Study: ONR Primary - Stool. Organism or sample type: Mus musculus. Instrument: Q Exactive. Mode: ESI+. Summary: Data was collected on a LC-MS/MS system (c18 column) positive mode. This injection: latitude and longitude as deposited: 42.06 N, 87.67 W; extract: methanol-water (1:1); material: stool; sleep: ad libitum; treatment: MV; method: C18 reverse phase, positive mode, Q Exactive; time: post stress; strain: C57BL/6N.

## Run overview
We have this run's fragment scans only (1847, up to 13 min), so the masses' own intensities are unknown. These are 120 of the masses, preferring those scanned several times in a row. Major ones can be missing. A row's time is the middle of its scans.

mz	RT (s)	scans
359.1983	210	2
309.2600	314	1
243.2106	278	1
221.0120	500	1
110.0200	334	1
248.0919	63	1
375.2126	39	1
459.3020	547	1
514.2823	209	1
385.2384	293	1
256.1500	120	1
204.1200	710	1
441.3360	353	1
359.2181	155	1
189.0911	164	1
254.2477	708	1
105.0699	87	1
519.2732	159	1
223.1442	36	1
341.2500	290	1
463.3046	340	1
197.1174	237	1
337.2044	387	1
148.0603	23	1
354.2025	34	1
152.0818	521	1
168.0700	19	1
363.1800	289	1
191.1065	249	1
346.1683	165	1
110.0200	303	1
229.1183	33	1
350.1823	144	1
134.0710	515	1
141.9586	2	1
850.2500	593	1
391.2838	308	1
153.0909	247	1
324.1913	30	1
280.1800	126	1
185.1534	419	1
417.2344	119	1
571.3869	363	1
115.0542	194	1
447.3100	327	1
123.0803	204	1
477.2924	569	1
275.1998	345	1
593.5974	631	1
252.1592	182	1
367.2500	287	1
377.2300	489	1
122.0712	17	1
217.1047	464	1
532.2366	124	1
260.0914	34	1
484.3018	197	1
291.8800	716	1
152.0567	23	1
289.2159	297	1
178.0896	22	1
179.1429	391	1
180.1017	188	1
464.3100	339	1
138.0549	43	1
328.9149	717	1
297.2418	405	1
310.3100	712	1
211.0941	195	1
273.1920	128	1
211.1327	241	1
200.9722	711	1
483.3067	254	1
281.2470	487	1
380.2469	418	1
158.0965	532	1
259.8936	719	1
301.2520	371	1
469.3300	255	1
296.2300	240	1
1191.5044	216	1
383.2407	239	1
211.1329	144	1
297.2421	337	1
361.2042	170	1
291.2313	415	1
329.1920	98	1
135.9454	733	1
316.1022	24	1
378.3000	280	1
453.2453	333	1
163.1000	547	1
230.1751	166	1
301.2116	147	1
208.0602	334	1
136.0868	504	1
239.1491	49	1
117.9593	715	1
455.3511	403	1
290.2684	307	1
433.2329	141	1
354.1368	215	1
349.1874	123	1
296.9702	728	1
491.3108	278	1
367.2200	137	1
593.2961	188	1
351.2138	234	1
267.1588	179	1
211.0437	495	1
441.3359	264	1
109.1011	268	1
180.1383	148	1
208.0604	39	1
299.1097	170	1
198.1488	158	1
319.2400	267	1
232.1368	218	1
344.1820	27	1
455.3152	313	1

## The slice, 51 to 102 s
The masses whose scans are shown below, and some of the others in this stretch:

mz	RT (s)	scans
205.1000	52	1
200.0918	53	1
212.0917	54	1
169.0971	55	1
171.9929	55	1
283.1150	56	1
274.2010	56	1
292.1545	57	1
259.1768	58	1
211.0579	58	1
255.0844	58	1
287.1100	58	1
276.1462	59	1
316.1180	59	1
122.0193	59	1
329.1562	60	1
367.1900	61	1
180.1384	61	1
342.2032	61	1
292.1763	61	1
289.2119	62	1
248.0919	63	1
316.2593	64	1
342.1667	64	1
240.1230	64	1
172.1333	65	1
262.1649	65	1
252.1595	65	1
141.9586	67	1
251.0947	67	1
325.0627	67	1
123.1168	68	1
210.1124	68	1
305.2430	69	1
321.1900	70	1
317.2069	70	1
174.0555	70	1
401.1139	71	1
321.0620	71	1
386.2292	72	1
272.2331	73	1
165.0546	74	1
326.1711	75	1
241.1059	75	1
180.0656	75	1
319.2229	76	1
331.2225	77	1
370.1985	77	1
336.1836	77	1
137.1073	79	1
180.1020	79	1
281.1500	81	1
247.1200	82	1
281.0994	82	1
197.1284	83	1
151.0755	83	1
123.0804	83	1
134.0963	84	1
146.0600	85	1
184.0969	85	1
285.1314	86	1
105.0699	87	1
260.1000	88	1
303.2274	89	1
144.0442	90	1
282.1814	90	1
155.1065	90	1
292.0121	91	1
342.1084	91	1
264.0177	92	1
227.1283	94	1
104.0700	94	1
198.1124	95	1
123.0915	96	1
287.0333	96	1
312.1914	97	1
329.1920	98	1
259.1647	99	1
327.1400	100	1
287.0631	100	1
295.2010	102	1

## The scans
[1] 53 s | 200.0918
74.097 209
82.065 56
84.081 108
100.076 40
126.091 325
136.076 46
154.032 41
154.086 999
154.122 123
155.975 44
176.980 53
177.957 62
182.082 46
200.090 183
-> The ion is C9H14NO4+.
Candidates for C9H13NO4 [M+H]+, with the chance of each: 1-(2-oxopropanoyl)piperidine-2-carboxylic acid, CC(=O)C(=O)N1CCCCC1C(=O)O, p=24%; 1-(2-oxobutanoyl)pyrrolidine-2-carboxylic acid, CCC(=O)C(=O)N1CCCC1C(=O)O, p=6%; none of these, p=70%
Peaks: 82.065 C5H8N+ (C4H6O4 lost); 84.081 C5H10N+ (C4H4O4 lost); 126.091 C7H12NO+ (C2H2O3 lost); 136.076 C8H10NO+ (CH2O2 + H2O lost); 154.086 C8H12NO2+ (CH2O2 lost); 182.082 C9H12NO3+ (H2O lost); 200.090 C9H14NO4+ (precursor)

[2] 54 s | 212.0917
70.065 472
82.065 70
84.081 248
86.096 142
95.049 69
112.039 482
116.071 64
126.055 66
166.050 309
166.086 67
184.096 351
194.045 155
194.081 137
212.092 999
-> The ion is C10H14NO4+.
Peaks: 70.065 C4H8N+ (C6H6O4 lost); 82.065 C5H8N+ (C5H6O4 lost); 84.081 C5H10N+ (C5H4O4 lost); 95.049 C6H7O+ (C4H7NO3 lost); 112.039 C5H6NO2+ (C5H8O2 lost); 116.071 C5H10NO2+ (C5H4O2 lost); 126.055 C6H8NO2+ (C4H6O2 lost); 166.050 C8H8NO3+ (C2H6O lost); 166.086 C9H12NO2+ (CH2O2 lost); 184.096 C9H14NO3+ (CO lost); 194.081 C10H12NO3+ (H2O lost); 212.092 C10H14NO4+ (precursor)

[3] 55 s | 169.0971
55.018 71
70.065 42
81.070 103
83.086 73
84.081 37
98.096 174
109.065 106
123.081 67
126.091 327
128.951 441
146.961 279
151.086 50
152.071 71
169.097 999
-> C8H13N2O2+; most likely C8H12N2O2 as [M+H]+. No structure assigned.
Candidates for C8H12N2O2 [M+H]+, with the chance of each: Hexamethylene diisocyanate, O=C=NCCCCCCN=C=O, p=46%; O=C1CC2CCCC2NC(=O)N1, p=3%; 6-butyl-5H-pyrimidine-2,4-dione, CCCCC1=NC(=O)NC(=O)C1, p=3%; none of these, p=48%
Peaks: 55.018 C3H3O+ (C5H10N2O lost); 70.065 C4H8N+ (C4H5NO2 lost); 81.070 C6H9+ (C2H4N2O2 lost); 83.086 C6H11+ (C2H2N2O2 lost); 84.081 C5H10N+ (C3H3NO2 lost); 98.096 C6H12N+ (C2HNO2 lost); 109.065 C7H9O+ (CH4N2O lost); 126.091 C7H12NO+ (HNCO lost); 152.071 C8H10NO2+ (NH3 lost); 169.097 C8H13N2O2+ (precursor)

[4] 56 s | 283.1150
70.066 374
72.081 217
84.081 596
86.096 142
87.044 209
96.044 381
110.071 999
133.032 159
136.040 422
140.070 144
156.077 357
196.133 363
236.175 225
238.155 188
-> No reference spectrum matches. Formula candidates: C10H15N6O4+, score 0.13. By mass alone: 110.071 C5H8N3+, 96.044 C5H6NO+, 87.044 C4H7O2+, 86.096 C5H12N+, 84.081 C5H10N+, 72.081 C4H10N+, 70.066 C4H8N+. Possible markers: 110.071 (histidine immonium), 84.081 (lysine or pipecolate immonium), 70.066 (proline immonium).

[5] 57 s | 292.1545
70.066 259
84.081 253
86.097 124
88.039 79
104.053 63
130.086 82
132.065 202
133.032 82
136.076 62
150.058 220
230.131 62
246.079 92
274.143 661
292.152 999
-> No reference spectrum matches. Formula candidates: C16H22NO4+, score 0.91. If right, neutral C16H21NO4, [M+H]+. If C16H22NO4+: assigned ions: 274.143 C16H20NO3+, 136.076 C8H10NO+, 132.065 C5H10NO3+, 130.086 C6H12NO2+, 88.039 C3H6NO2+, 86.097 C5H12N+, 84.081 C5H10N+, 70.066 C4H8N+. Precursor loses H2O to 274.143.

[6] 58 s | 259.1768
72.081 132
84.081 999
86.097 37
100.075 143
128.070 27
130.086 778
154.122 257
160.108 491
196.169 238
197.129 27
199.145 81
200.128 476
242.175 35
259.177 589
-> C11H23N4O3+; most likely C11H22N4O3 as [M+H]+. No structure assigned.
Candidates for C11H22N4O3 [M+H]+, with the chance of each: CC(C)C(NC(=O)CCCCNC(=N)N)C(=O)O (in silico), p=19%; none of these, p=81%
Peaks: 72.081 C4H10N+ (C7H13N3O3 lost); 84.081 C5H10N+ (C6H13N3O3 lost); 100.075 C5H10NO+ (C6H13N3O2 lost); 130.086 C6H12NO2+ (C5H11N3O lost); 154.122 C9H16NO+ (C2H7N3O2 lost); 160.108 C6H14N3O2+ (C5H9NO lost); 200.128 C10H18NO3+ (CH5N3 lost); 259.177 C11H23N4O3+ (precursor)

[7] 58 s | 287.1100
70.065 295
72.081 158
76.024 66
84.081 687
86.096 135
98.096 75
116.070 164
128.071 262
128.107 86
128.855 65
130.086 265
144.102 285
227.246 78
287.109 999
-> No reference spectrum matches. Formula: undetermined. By mass alone: 144.102 C7H14NO2+, 130.086 C6H12NO2+, 128.107 C7H14NO+, 128.071 C6H10NO2+, 116.070 C5H10NO2+, 98.096 C6H12N+, 86.096 C5H12N+, 84.081 C5H10N+, 72.081 C4H10N+, 70.065 C4H8N+. Possible markers: 86.096 (leucine or isoleucine immonium), 84.081 (lysine or pipecolate immonium), 70.065 (proline immonium).

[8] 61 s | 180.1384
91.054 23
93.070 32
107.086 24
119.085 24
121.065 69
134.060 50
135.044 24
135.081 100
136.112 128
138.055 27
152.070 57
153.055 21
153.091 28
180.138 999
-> The ion is C11H18NO+.
Peaks: 91.054 C7H7+ (C4H11NO lost); 93.070 C7H9+ (C4H9NO lost); 107.086 C8H11+ (C3H7NO lost); 119.085 C9H11+ (C2H7NO lost); 121.065 C8H9O+ (C3H9N lost); 135.081 C9H11O+ (C2H7N lost); 136.112 C9H14N+ (C2H4O lost); 180.138 C11H18NO+ (precursor)

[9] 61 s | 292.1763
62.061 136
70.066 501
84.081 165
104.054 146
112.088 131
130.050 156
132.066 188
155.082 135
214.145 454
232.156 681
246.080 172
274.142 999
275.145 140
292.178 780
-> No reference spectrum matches. Formula: undetermined. Precursor loses C2H4O2 to 232.156. By mass alone: 132.066 C5H10NO3+, 130.050 C5H8NO3+, 84.081 C5H10N+, 70.066 C4H8N+, 62.061 C2H8NO+. Possible markers: 84.081 (lysine or pipecolate immonium), 70.066 (proline immonium).

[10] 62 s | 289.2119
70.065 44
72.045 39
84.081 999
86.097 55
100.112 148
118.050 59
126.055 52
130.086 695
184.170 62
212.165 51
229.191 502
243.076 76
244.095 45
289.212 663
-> C14H29N2O4+; most likely C14H28N2O4 as [M+H]+. No structure assigned.
Peaks: 70.065 C4H8N+; 84.081 C5H10N+; 86.097 C5H12N+; 100.112 C6H14N+ (C8H15NO4 lost); 118.050 C4H8NO3+ (C10H21NO lost); 126.055 C6H8NO2+; 130.086 C6H12NO2+ (C8H17NO2 lost); 184.170 C11H22NO+ (C3H7NO3 lost); 212.165 C12H22NO2+ (C2H7NO2 lost); 229.191 C12H25N2O2+ (C2H4O2 lost); 289.212 C14H29N2O4+ (precursor)

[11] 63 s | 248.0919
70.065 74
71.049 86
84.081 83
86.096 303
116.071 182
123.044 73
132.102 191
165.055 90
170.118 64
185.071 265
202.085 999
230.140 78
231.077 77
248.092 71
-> C13H14NO4+; most likely C13H13NO4 as [M+H]+. No structure assigned.
Candidates for C13H13NO4 [M+H]+, with the chance of each: 2-(but-2-ynoylamino)-3-(4-hydroxyphenyl)propanoic acid, CC#CC(=O)NC(Cc1ccc(O)cc1)C(=O)O, p=48%; none of these, p=52%
Peaks: 70.065 C4H8N+ (C9H6O4 lost); 71.049 C4H7O+ (C9H7NO3 lost); 84.081 C5H10N+ (C8H4O4 lost); 116.071 C5H10NO2+ (C8H4O2 lost); 123.044 C7H7O2+ (C6H7NO2 lost); 165.055 C9H9O3+ (C4H5NO lost); 202.085 C12H12NO2+ (CH2O2 lost); 248.092 C13H14NO4+ (precursor)

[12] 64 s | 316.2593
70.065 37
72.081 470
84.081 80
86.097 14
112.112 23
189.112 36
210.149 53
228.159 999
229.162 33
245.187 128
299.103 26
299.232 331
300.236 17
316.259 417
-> C16H34N3O3+; most likely C16H33N3O3 as [M+H]+. No structure assigned.
Candidates for C16H33N3O3 [M+H]+, with the chance of each: NCCCCNCCCNC(=O)CCCCCCCC(=O)O (in silico), p=14%; NCCCNCCCCNC(=O)CCCCCCCC(=O)O (in silico), p=6%; none of these, p=80%
Peaks: 72.081 C4H10N+; 84.081 C5H10N+; 228.159 C12H22NO3+ (C4H12N2 lost); 245.187 C12H25N2O3+ (C4H9N lost); 299.232 C16H31N2O3+ (NH3 lost); 316.259 C16H34N3O3+ (precursor)

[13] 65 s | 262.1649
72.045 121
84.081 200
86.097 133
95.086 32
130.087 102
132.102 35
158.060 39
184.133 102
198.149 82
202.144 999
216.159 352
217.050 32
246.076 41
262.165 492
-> C12H24NO5+; most likely C12H23NO5 as [M+H]+. No structure assigned.
Peaks: 72.045 C3H6NO+ (C9H18O4 lost); 84.081 C5H10N+ (C7H14O5 lost); 86.097 C5H12N+ (C7H12O5 lost); 130.087 C6H12NO2+ (C6H12O3 lost); 184.133 C10H18NO2+ (C2H6O3 lost); 198.149 C11H20NO2+ (CH2O2 + H2O lost); 202.144 C10H20NO3+ (C2H4O2 lost); 216.159 C11H22NO3+ (CH2O2 lost); 262.165 C12H24NO5+ (precursor)

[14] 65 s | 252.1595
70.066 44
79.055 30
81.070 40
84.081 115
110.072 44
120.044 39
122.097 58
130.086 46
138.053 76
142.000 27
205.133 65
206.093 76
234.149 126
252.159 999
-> Best ion formula, uncertain: C14H22NO3+.
Peaks: 70.066 C4H8N+ (C10H14O3 lost); 79.055 C6H7+ (C8H15NO3 lost); 81.070 C6H9+ (C8H13NO3 lost); 84.081 C5H10N+ (C9H12O3 lost); 120.044 C7H6NO+ (C7H16O2 lost); 122.097 C8H12N+ (C6H10O3 lost); 130.086 C6H12NO2+ (C8H10O lost); 206.093 C12H14O3+•; 234.149 C14H20NO2+ (H2O lost); 252.159 C14H22NO3+ (precursor)

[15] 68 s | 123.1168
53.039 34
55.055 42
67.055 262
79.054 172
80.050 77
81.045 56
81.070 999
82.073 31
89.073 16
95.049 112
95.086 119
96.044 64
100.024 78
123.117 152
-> The ion is C9H15+.
Peaks: 55.055 C4H7+ (C5H8 lost); 67.055 C5H7+ (C4H8 lost); 79.054 C6H7+ (C3H8 lost); 81.070 C6H9+ (C3H6 lost); 95.086 C7H11+ (C2H4 lost); 123.117 C9H15+ (precursor)

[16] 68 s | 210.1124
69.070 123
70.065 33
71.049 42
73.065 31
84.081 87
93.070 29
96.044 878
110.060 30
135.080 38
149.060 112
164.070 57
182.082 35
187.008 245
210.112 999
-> The ion is C11H16NO3+.
Peaks: 69.070 C5H9+ (C6H7NO3 lost); 71.049 C4H7O+ (C7H9NO2 lost); 84.081 C5H10N+ (C6H6O3 lost); 96.044 C5H6NO+ (C6H10O2 lost); 135.080 C9H11O+ (C2H5NO2 lost); 149.060 C9H9O2+ (C2H7NO lost); 164.070 C9H10NO2+ (C2H6O lost); 210.112 C11H16NO3+ (precursor)

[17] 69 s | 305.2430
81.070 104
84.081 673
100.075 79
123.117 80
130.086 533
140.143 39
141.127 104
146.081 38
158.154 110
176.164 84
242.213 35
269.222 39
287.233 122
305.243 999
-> C15H33N2O4+; most likely C15H32N2O4 as [M+H]+. No structure assigned.
Peaks: 81.070 C6H9+; 84.081 C5H10N+; 100.075 C5H10NO+; 123.117 C9H15+; 130.086 C6H12NO2+ (C9H21NO2 lost); 140.143 C9H18N+ (C6H15NO4 lost); 141.127 C9H17O+ (C6H16N2O3 lost); 146.081 C6H12NO3+ (C9H21NO lost); 158.154 C9H20NO+ (C6H13NO3 lost); 176.164 C9H22NO2+ (C6H11NO2 lost); 269.222 C15H29N2O2+ (2 H2O lost); 287.233 C15H31N2O3+ (H2O lost); 305.243 C15H33N2O4+ (precursor)

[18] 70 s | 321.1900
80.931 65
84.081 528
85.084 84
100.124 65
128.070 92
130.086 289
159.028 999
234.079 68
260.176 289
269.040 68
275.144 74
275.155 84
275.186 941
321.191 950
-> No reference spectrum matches. Formula: undetermined. Precursor loses CH2O2 to 275.186. By mass alone: 130.086 C6H12NO2+, 84.081 C5H10N+. Possible markers: 84.081 (lysine or pipecolate immonium).

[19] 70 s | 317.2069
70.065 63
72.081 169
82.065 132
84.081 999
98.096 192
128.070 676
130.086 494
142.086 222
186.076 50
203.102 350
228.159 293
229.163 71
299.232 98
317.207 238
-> C15H29N2O5+; most likely C15H28N2O5 as [M+H]+. No structure assigned.
Peaks: 70.065 C4H8N+; 72.081 C4H10N+; 82.065 C5H8N+; 84.081 C5H10N+; 98.096 C6H12N+; 128.070 C6H10NO2+ (C9H19NO3 lost); 130.086 C6H12NO2+ (C9H17NO3 lost); 142.086 C7H12NO2+ (C8H17NO3 lost); 186.076 C8H12NO4+ (C7H17NO lost); 203.102 C8H15N2O4+ (C7H14O lost); 228.159 C12H22NO3+ (C3H7NO2 lost); 317.207 C15H29N2O5+ (precursor)

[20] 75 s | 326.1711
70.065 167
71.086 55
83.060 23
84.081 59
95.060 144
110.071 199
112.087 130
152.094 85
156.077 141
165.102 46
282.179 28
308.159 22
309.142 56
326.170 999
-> C15H24N3O5+; most likely C15H23N3O5 as [M+H]+. No structure assigned.
Candidates for C15H23N3O5 [M+H]+, with the chance of each: O=C(O)CCCCCCCC(=O)NC(Cc1cnc[nH]1)C(=O)O (in silico), p=18%; none of these, p=82%
Peaks: 70.065 C4H8N+; 71.086 C5H11+; 83.060 C4H7N2+; 84.081 C5H10N+; 95.060 C5H7N2+; 110.071 C5H8N3+; 112.087 C5H10N3+; 152.094 C8H12N2O+•; 156.077 C6H10N3O2+ (C9H14O3 lost); 165.102 C9H13N2O+ (C6H11NO4 lost); 308.159 C15H22N3O4+ (H2O lost); 326.170 C15H24N3O5+ (precursor)

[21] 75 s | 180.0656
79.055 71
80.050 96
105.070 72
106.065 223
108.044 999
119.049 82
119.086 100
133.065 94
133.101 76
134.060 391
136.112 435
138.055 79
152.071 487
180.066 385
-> The ion is C9H10NO3+.
Candidates, with the chance of each: 2-[2-formyl-5-(hydroxymethyl)pyrrol-1-yl]propanoic acid, CC(C(=O)O)n1c(C=O)ccc1CO as [M+H-H2O]+ (in silico), p=17%; CC1C(=O)OCc2ccc(C=O)n21 as [M+H]+, p=4%; none of these, p=79%
Peaks: 79.055 C6H7+ (C3H3NO3 lost); 80.050 C5H6N+ (C4H4O3 lost); 105.070 C8H9+ (CHNO3 lost); 106.065 C7H8N+ (C2H2O3 lost); 108.044 C6H6NO+ (C3H4O2 lost); 119.049 C8H7O+ (CH3NO2 lost); 134.060 C8H8NO+ (CH2O2 lost); 138.055 C7H8NO2+ (C2H2O lost); 152.071 C8H10NO2+ (CO lost); 180.066 C9H10NO3+ (precursor)

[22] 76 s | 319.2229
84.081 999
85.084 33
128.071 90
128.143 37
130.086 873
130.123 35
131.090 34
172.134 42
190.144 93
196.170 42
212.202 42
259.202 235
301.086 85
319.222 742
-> C15H31N2O5+; most likely C15H30N2O5 as [M+H]+. No structure assigned.
Peaks: 84.081 C5H10N+; 128.071 C6H10NO2+ (C9H21NO3 lost); 130.086 C6H12NO2+ (C9H19NO3 lost); 172.134 C9H18NO2+ (C6H13NO3 lost); 190.144 C9H20NO3+ (C6H11NO2 lost); 196.170 C12H22NO+ (C3H9NO4 lost); 259.202 C13H27N2O3+ (C2H4O2 lost); 319.222 C15H31N2O5+ (precursor)

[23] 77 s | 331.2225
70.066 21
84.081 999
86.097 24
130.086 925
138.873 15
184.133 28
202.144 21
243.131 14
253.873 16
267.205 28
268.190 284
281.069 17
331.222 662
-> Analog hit: Lys-C8:0 | CCCCCCCC(=O)NC(CCCCN)C(=O)O | [M+H]+ | delta +58.0055 | +C2H2O2. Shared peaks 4, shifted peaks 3. So [M+H]+ of C16H30N2O5. The link is tentative.
Peaks: 70.066 C4H8N+; 84.081 C5H10N+; 86.097 C5H12N+; 130.086 C6H12NO2+; 184.133 C10H18NO2+ (C6H13NO3 lost); 202.144 C10H20NO3+ (C6H11NO2 lost); 268.190 C15H26NO3+ (CH5NO2 lost); 331.222 C16H31N2O5+ (precursor)

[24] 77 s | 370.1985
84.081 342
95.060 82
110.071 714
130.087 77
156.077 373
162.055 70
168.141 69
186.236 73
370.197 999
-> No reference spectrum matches. Formula candidates: C18H24N7O2+, score 0.12. By mass alone: 156.077 C6H10N3O2+, 110.071 C5H8N3+, 95.060 C5H7N2+, 84.081 C5H10N+. Possible markers: 110.071 (histidine immonium), 84.081 (lysine or pipecolate immonium).

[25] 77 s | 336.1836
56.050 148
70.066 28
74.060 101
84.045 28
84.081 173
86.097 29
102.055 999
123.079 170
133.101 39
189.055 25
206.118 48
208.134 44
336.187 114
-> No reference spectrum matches. Formula candidates: C15H30NO5S+, score 0.43. By mass alone: 102.055 C4H8NO2+, 84.081 C5H10N+, 74.060 C3H8NO+, 56.050 C3H6N+. Possible markers: 84.081 (lysine or pipecolate immonium).

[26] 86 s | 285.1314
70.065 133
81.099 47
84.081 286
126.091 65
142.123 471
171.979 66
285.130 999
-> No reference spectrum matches. Formula: undetermined. By mass alone: 142.123 C8H16NO+, 126.091 C7H12NO+, 84.081 C5H10N+, 70.065 C4H8N+. Possible markers: 84.081 (lysine or pipecolate immonium), 70.065 (proline immonium).

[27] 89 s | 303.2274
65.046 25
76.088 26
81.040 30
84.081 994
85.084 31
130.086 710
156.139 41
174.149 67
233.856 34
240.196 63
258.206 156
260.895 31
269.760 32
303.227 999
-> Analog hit: Lys-C8:0 | CCCCCCCC(=O)NC(CCCCN)C(=O)O | [M+H]+ | delta +30.0106 | +CH2O. 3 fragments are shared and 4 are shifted. That gives C15H30N2O4 ([M+H]+). The formula is firmer than the structure.
Peaks: 84.081 C5H10N+; 130.086 C6H12NO2+ (C9H19NO2 lost); 156.139 C9H18NO+ (C6H13NO3 lost); 174.149 C9H20NO2+ (C6H11NO2 lost); 240.196 C14H26NO2+ (CH5NO2 lost); 258.206 C14H28NO3+ (CH3NO lost); 303.227 C15H31N2O4+ (precursor)

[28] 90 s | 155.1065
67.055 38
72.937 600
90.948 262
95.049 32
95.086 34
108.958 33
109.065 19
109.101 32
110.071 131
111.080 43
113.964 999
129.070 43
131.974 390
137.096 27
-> C9H15O2+; most likely C9H14O2 as [M+H]+. No structure assigned. Much of the strong signal is not assigned to this ion.

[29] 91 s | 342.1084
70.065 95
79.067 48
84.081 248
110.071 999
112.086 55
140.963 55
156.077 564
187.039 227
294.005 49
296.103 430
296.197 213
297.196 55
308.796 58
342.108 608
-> Formula C17H15N3O5 ([M+H]+), rings plus double bonds: 12. No structure assigned.
Peaks: 70.065 C4H8N+; 84.081 C5H10N+; 110.071 C5H8N3+; 112.086 C5H10N3+; 156.077 C6H10N3O2+ (C11H6O3 lost); 187.039 C11H7O3+ (C6H9N3O2 lost); 296.103 C16H14N3O3+ (CH2O2 lost); 342.108 C17H16N3O5+ (precursor)

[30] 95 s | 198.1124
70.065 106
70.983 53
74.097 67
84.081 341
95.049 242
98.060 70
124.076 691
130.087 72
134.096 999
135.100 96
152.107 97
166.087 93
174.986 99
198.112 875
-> C10H16NO3+; most likely C10H15NO3 as [M+H]+. No structure assigned.
Peaks: 70.065 C4H8N+ (C6H8O3 lost); 74.097 C4H12N+ (C6H4O3 lost); 84.081 C5H10N+ (C5H6O3 lost); 95.049 C6H7O+ (C4H9NO2 lost); 98.060 C5H8NO+ (C5H8O2 lost); 124.076 C7H10NO+ (C3H6O2 lost); 130.087 C6H12NO2+ (C4H4O lost); 134.096 C9H12N+ (CH2O2 + H2O lost); 152.107 C9H14NO+ (CH2O2 lost); 166.087 C9H12NO2+ (CH4O lost); 198.112 C10H16NO3+ (precursor)

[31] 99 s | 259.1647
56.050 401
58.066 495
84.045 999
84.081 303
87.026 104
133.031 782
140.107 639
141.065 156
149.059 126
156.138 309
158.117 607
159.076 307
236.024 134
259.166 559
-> C12H23N2O4+; most likely C12H22N2O4 as [M+H]+. No structure assigned. Class: Carboxylic acids and derivatives.
Candidates for C12H22N2O4 [M+H]+, with the chance of each: Lorbamate, CCCC(C)(COC(N)=O)COC(=O)NC1CC1, p=38%; none of these, p=62%
Peaks: 56.050 C3H6N+; 58.066 C3H8N+; 84.045 C4H6NO+ (C8H17NO3 lost); 84.081 C5H10N+ (C7H13NO4 lost); 140.107 C8H14NO+ (C4H9NO3 lost); 141.065 C6H9N2O2+ (C6H14O2 lost); 149.059 C9H9O2+; 156.138 C9H18NO+ (C3H5NO3 lost); 158.117 C8H16NO2+ (C4H7NO2 lost); 159.076 C6H11N2O3+ (C6H12O lost); 259.166 C12H23N2O4+ (precursor)

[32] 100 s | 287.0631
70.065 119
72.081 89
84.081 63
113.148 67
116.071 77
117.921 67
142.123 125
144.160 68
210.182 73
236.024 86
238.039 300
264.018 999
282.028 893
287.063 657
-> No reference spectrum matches. Formula: undetermined. By mass alone: 84.081 C5H10N+, 72.081 C4H10N+, 70.065 C4H8N+.

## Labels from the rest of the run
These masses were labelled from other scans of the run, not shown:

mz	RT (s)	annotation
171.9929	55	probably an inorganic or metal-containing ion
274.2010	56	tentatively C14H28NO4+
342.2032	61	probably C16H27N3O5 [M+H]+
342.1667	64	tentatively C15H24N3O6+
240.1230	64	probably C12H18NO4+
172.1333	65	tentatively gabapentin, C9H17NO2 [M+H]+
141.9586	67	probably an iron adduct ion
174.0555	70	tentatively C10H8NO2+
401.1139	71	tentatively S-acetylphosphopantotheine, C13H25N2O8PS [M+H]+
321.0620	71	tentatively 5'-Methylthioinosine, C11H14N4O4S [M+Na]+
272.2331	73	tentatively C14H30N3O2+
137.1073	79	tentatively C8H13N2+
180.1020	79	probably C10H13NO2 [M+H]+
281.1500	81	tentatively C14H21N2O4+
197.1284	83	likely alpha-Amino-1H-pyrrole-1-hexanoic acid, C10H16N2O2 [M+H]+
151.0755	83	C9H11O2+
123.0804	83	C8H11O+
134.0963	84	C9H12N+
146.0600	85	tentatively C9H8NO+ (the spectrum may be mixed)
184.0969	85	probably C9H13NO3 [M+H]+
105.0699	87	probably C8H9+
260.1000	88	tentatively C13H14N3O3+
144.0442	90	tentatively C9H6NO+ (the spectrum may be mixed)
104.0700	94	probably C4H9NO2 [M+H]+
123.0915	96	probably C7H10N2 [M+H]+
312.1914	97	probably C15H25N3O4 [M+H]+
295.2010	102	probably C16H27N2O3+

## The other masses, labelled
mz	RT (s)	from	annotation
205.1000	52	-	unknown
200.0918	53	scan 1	C9H14NO4+
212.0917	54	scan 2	C10H14NO4+
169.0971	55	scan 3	probably C8H12N2O2 [M+H]+
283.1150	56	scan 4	unknown
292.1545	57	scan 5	unknown
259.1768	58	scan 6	probably C11H22N4O3 [M+H]+
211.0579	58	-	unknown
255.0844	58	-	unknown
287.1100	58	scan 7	unknown
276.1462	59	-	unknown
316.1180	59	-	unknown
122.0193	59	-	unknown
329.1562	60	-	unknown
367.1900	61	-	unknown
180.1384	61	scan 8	C11H18NO+
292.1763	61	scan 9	unknown
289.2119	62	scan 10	probably C14H28N2O4 [M+H]+
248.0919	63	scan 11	probably C13H13NO4 [M+H]+
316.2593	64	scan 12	probably C16H33N3O3 [M+H]+
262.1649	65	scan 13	probably C12H23NO5 [M+H]+
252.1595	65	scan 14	tentatively C14H22NO3+
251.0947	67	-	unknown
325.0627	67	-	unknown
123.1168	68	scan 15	C9H15+
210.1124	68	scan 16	C11H16NO3+
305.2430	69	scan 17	probably C15H32N2O4 [M+H]+
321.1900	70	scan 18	unknown
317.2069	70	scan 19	probably C15H28N2O5 [M+H]+
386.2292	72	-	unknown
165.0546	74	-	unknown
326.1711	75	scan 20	probably C15H23N3O5 [M+H]+
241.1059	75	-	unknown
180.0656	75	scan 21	C9H10NO3+
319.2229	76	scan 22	probably C15H30N2O5 [M+H]+
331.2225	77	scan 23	probably C16H30N2O5 [M+H]+
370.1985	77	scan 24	unknown
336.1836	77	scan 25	unknown
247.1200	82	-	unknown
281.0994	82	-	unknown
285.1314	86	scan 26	unknown
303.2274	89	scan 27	probably C15H30N2O4 [M+H]+
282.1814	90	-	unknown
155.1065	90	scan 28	probably C9H14O2 [M+H]+ (the spectrum may be mixed)
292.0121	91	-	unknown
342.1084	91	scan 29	probably C17H15N3O5 [M+H]+
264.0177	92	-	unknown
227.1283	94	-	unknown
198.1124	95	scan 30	probably C10H15NO3 [M+H]+
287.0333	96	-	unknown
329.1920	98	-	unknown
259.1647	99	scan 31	probably C12H22N2O4 [M+H]+
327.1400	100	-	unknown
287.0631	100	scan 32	unknown